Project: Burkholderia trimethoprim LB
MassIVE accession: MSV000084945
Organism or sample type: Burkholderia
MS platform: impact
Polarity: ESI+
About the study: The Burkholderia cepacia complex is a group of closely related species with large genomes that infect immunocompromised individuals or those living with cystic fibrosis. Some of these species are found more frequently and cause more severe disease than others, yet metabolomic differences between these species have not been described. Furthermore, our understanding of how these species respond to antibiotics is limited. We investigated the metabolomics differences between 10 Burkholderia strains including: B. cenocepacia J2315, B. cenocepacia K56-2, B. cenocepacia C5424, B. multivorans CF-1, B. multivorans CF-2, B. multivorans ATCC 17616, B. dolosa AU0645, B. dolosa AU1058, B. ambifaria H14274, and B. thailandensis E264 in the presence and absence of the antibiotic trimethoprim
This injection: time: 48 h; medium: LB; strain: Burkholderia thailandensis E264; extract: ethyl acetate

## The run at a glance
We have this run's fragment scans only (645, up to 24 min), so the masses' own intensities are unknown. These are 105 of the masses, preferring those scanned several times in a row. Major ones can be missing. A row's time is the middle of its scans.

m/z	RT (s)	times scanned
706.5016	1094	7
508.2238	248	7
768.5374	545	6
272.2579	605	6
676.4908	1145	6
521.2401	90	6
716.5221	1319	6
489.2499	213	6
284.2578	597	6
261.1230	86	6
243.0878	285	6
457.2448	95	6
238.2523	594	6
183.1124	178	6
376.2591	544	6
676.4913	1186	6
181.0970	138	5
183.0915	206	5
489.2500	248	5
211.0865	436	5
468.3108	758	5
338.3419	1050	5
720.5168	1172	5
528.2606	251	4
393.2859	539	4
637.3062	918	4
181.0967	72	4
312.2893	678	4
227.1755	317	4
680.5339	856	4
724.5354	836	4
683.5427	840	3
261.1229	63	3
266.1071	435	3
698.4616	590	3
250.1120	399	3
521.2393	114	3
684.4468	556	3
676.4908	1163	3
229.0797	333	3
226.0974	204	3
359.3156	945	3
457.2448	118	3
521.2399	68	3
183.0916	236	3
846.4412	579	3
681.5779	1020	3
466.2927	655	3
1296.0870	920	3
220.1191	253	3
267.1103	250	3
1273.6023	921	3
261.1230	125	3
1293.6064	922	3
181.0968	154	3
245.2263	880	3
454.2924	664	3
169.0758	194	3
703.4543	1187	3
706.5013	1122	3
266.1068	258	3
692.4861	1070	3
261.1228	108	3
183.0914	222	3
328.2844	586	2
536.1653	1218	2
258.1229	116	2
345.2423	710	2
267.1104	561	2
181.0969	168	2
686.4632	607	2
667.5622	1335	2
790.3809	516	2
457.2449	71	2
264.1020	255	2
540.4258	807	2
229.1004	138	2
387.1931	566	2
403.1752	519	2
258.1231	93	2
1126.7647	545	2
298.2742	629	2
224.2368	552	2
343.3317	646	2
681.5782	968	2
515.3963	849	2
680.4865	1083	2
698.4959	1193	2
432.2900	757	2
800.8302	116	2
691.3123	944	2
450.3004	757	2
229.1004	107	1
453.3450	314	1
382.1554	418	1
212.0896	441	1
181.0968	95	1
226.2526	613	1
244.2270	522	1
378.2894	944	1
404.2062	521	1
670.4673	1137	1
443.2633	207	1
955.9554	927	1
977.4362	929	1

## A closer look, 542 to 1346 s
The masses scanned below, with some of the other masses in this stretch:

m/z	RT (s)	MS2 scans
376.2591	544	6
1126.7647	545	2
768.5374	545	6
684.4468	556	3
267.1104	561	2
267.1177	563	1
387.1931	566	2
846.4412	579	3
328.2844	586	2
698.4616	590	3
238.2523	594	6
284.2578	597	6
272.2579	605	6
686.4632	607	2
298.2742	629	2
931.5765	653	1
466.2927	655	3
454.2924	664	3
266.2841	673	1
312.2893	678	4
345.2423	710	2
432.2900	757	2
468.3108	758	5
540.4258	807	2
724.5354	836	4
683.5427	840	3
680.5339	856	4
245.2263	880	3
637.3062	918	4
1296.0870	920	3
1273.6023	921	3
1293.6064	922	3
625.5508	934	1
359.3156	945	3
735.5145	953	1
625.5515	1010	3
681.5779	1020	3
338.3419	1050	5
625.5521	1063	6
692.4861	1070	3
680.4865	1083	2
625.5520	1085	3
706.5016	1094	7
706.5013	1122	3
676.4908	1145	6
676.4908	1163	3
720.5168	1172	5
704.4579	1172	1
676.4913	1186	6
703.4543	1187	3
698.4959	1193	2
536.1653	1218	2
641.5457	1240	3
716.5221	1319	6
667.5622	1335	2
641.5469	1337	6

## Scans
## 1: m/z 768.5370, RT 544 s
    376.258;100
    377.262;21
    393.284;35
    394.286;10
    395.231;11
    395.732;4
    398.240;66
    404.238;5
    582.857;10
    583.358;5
Best ion formula, uncertain: C42H70N7O6+. Another ion of the same compound would help confirm this.

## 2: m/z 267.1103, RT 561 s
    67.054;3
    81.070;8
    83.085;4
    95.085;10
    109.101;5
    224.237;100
Small ions: 109.101 C8H13+, 95.085 C7H11+, 81.070 C6H9+.

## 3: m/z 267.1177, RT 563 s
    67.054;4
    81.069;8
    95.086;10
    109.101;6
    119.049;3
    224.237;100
Small ions: 109.101 C8H13+, 95.086 C7H11+.

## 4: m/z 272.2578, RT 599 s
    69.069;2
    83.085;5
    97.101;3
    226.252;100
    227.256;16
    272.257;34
Neutral losses: CH2O2 to 226.252. [M+H]+ of C16H33NO2; a weak lead is 2-aminohexadecanoic acid, CCCCCCCCCCCCCCC(N)C(=O)O or something close to it. Likely class: Carboxylic acids and derivatives.

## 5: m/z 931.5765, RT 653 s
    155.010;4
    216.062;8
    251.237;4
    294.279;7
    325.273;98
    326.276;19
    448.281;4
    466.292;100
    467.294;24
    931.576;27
Best ion formula, uncertain: C44H89N2O14P2+. Likely class: Glycerophospholipids.

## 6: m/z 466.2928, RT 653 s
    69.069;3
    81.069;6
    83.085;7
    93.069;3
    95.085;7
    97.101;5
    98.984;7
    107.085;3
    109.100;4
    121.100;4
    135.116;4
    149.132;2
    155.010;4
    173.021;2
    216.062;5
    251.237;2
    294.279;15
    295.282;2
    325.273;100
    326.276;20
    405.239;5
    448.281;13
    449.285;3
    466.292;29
LPE 17:1, C22H44NO7P, [M+H]+; lysophosphatidylethanolamine by its class-specific fragments.

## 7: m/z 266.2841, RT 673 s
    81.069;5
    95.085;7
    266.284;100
The ion is C18H36N+.

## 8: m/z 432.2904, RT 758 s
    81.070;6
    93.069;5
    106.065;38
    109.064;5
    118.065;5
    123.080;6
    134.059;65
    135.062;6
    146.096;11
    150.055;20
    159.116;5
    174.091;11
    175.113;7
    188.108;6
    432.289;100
Small ions: 146.096 C10H12N+, 123.080 C8H11O+, 118.065 C8H8N+, 106.065 C7H8N+, 81.070 C6H9+.

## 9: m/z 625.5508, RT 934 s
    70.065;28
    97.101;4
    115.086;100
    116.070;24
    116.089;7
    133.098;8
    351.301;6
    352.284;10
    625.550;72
Ion C37H73N2O5+, likely [M+H]+ of C37H72N2O5; structure open. Likely class: Carboxylic acids and derivatives.
Candidates for C37H72N2O5 [M+H]+, with the chance of each:
CCCCCCCCCCCCCCCC(=O)OC(CCCCCCCCCCCCC)CC(=O)NC(CCCN)C(=O)O (20%)
CCCCCCCCCCCCCCCC(=O)OC(CCCCCCCC)CCCCCCC(=O)NC(CCCN)C(=O)O (5%)
something else (75%)

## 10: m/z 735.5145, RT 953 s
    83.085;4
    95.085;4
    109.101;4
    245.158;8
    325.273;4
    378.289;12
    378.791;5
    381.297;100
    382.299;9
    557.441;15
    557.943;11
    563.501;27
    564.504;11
Best ion formula, uncertain: C39H76O10P+.

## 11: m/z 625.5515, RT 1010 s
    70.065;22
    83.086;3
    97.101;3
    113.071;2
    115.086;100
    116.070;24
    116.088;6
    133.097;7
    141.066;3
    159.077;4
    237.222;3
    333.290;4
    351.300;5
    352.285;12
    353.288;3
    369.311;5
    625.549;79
[M+H]+ of C37H72N2O5; a weak lead is CCCCCCCCCCCCCCCC(=O)OC(CCCCCCCCCCCCC)CC(=O)NC(CCCN)C(=O)O or something close to it. Likely class: Carboxylic acids and derivatives.
Candidates for C37H72N2O5 [M+H]+, with the chance of each:
CCCCCCCCCCCCCCCC(=O)OC(CCCCCCCCCCCCC)CC(=O)NC(CCCN)C(=O)O (42%)
CCCCCCCCCCCCCCCC(=O)OC(CCCCCCCC)CCCCCCC(=O)NC(CCCN)C(=O)O (4%)
something else (54%)

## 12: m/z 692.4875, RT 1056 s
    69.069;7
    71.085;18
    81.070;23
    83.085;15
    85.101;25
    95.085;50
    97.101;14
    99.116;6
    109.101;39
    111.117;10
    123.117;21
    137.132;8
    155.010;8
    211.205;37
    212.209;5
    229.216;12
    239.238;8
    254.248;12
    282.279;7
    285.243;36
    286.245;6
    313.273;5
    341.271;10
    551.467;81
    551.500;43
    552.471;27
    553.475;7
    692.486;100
Neutral losses: C2H8NO4P to 551.467. [M+H]+ of C36H70NO9P; a weak lead is CCCCCCCCCCCCCC(=O)NCCOP(=O)(O)OCC(COC(=O)CCCCCCCCCCCC)OC(=O)CCC or something close to it. Likely class: Glycerophospholipids.

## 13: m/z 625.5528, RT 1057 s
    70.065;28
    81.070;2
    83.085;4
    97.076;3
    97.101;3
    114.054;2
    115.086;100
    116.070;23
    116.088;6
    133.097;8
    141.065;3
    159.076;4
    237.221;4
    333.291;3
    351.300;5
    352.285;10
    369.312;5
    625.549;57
[M+H]+ of C37H72N2O5; a weak lead is CCCCCCCCCCCCCCCC(=O)OC(CCCCCCCCCCCCC)CC(=O)NC(CCCN)C(=O)O or something close to it. Likely class: Carboxylic acids and derivatives.
Candidates for C37H72N2O5 [M+H]+, with the chance of each:
CCCCCCCCCCCCCCCC(=O)OC(CCCCCCCCCCCCC)CC(=O)NC(CCCN)C(=O)O (42%)
CCCCCCCCCCCCCCCC(=O)OC(CCCCCCCC)CCCCCCC(=O)NC(CCCN)C(=O)O (4%)
something else (54%)

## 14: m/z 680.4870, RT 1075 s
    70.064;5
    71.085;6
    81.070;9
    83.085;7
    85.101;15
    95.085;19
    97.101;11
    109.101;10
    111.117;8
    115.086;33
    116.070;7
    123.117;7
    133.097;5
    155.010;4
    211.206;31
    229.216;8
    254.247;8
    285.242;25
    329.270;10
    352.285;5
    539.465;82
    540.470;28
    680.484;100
Neutral losses: C2H8NO4P to 539.465. A weak lead: PE 30:0;O, C35H70NO9P, [M+H]+.

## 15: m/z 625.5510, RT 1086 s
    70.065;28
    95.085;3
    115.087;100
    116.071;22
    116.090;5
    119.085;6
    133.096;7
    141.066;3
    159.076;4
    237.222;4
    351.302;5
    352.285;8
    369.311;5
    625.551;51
[M+H]+ of C37H72N2O5; a weak lead is CCCCCCCCCCCCCCCC(=O)OC(CCCCCCCCCCCCC)CC(=O)NC(CCCN)C(=O)O or something close to it.
Candidates for C37H72N2O5 [M+H]+, with the chance of each:
CCCCCCCCCCCCCCCC(=O)OC(CCCCCCCCCCCCC)CC(=O)NC(CCCN)C(=O)O (42%)
CCCCCCCCCCCCCCCC(=O)OC(CCCCCCCC)CCCCCCC(=O)NC(CCCN)C(=O)O (4%)
something else (54%)

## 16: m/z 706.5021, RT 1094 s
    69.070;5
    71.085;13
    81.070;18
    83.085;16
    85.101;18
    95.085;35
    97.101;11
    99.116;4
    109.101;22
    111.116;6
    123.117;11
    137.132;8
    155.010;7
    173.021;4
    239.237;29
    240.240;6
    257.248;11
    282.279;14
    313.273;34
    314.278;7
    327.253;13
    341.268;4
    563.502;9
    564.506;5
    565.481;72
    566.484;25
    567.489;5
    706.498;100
Neutral losses: C2H8NO4P to 565.481. [M+H]+ of C37H72NO9P; a weak lead is CCCCCCCCCCCCCCCC(=O)NCCOP(=O)(O)OCC(COC(=O)CCCCC)OC(=O)CCCCCCCCC or something close to it. Likely class: Glycerophospholipids.

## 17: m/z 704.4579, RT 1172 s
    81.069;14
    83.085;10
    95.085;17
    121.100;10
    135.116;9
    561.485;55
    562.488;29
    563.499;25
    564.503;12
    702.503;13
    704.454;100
Small ions: 135.116 C10H15+, 121.100 C9H13+, 95.085 C7H11+, 83.085 C6H11+, 81.069 C6H9+.

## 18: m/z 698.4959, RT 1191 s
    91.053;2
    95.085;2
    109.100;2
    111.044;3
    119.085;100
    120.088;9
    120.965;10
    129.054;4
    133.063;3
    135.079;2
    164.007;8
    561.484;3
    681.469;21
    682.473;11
Neutral losses: NH3 to 681.469. Best ion formula, uncertain: C42H68NO7+. This scan alone may not settle the call.
Candidates for C42H64O7 [M+NH4]+, with the chance of each:
CCCCCCCCCCCCCCCCCC(=O)OCC(O)C1OC(c2ccc(C)c(C)c2)OC2COC(c3ccc(C)c(C)c3)OC21 (29%)
something else (71%)

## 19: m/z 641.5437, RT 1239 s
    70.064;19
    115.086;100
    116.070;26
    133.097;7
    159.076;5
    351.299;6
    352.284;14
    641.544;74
Ion C37H73N2O6+, likely [M+H]+ of C37H72N2O6; structure open.

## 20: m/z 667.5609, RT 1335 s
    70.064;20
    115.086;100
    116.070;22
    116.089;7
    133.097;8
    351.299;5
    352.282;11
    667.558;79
Best ion formula, uncertain: C39H75N2O6+. Likely class: Carboxylic acids and derivatives.

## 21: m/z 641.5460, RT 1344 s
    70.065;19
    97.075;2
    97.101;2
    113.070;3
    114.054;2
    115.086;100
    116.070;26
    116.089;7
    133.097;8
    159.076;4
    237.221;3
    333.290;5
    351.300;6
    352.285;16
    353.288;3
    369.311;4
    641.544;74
Ion C37H73N2O6+, likely [M+H]+ of C37H72N2O6; structure open. Likely class: Carboxylic acids and derivatives.

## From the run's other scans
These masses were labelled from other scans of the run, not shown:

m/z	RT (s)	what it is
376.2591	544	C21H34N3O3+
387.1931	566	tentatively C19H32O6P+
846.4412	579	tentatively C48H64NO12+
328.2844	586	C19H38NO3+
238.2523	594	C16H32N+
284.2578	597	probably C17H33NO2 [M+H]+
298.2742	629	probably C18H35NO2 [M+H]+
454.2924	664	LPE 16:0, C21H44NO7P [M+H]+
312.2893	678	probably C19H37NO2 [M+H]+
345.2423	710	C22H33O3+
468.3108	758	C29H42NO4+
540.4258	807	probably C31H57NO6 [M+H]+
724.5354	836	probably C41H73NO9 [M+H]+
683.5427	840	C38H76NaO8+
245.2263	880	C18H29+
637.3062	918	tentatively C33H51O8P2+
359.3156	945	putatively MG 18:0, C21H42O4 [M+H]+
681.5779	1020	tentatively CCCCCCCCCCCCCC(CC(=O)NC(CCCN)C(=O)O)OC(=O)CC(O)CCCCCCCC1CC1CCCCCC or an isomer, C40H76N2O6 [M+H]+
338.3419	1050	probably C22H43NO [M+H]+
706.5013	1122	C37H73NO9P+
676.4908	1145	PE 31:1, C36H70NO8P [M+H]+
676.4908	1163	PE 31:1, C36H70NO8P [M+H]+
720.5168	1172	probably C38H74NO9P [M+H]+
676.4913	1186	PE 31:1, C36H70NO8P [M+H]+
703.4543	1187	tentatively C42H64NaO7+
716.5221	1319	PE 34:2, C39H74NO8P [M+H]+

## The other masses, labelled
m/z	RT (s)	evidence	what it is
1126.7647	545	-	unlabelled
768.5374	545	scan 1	tentatively C42H70N7O6+
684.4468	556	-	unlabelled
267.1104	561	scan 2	unlabelled
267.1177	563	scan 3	unlabelled
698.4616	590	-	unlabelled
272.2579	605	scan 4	tentatively 2-aminohexadecanoic acid or an isomer, C16H33NO2 [M+H]+
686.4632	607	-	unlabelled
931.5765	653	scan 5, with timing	probably [2M+H]+ of the molecule that gives 466.2927 (LPE 17:1)
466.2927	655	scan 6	LPE 17:1, C22H44NO7P [M+H]+
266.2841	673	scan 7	C18H36N+
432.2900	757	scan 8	unlabelled
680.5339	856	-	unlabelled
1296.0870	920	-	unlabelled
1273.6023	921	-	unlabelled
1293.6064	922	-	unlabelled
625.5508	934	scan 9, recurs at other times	probably C37H72N2O5 [M+H]+ (perhaps background, or a peak's tail)
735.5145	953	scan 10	tentatively C39H76O10P+
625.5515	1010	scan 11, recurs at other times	tentatively CCCCCCCCCCCCCCCC(=O)OC(CCCCCCCCCCCCC)CC(=O)NC(CCCN)C(=O)O or an isomer, C37H72N2O5 [M+H]+ (perhaps background, or a peak's tail)
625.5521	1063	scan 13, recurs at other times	tentatively CCCCCCCCCCCCCCCC(=O)OC(CCCCCCCCCCCCC)CC(=O)NC(CCCN)C(=O)O or an isomer, C37H72N2O5 [M+H]+ (perhaps background, or a peak's tail)
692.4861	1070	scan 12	tentatively CCCCCCCCCCCCCC(=O)NCCOP(=O)(O)OCC(COC(=O)CCCCCCCCCCCC)OC(=O)CCC or an isomer, C36H70NO9P [M+H]+
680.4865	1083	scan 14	tentatively PE 30:0;O, C35H70NO9P [M+H]+
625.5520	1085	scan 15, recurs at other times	tentatively CCCCCCCCCCCCCCCC(=O)OC(CCCCCCCCCCCCC)CC(=O)NC(CCCN)C(=O)O or an isomer, C37H72N2O5 [M+H]+ (perhaps background, or a peak's tail)
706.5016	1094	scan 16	tentatively CCCCCCCCCCCCCCCC(=O)NCCOP(=O)(O)OCC(COC(=O)CCCCC)OC(=O)CCCCCCCCC or an isomer, C37H72NO9P [M+H]+
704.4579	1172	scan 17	unlabelled
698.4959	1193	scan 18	tentatively C42H68NO7+
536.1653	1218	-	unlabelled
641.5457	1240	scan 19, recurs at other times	probably C37H72N2O6 [M+H]+ (perhaps background, or a peak's tail)
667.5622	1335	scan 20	tentatively C39H75N2O6+
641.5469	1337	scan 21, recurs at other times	probably C37H72N2O6 [M+H]+ (perhaps background, or a peak's tail)

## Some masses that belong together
- At 655 s, 2 masses probably come from one molecule, LPE 17:1 (C22H44NO7P): 466.2927 [M+H]+ and 931.5765 [2M+H]+.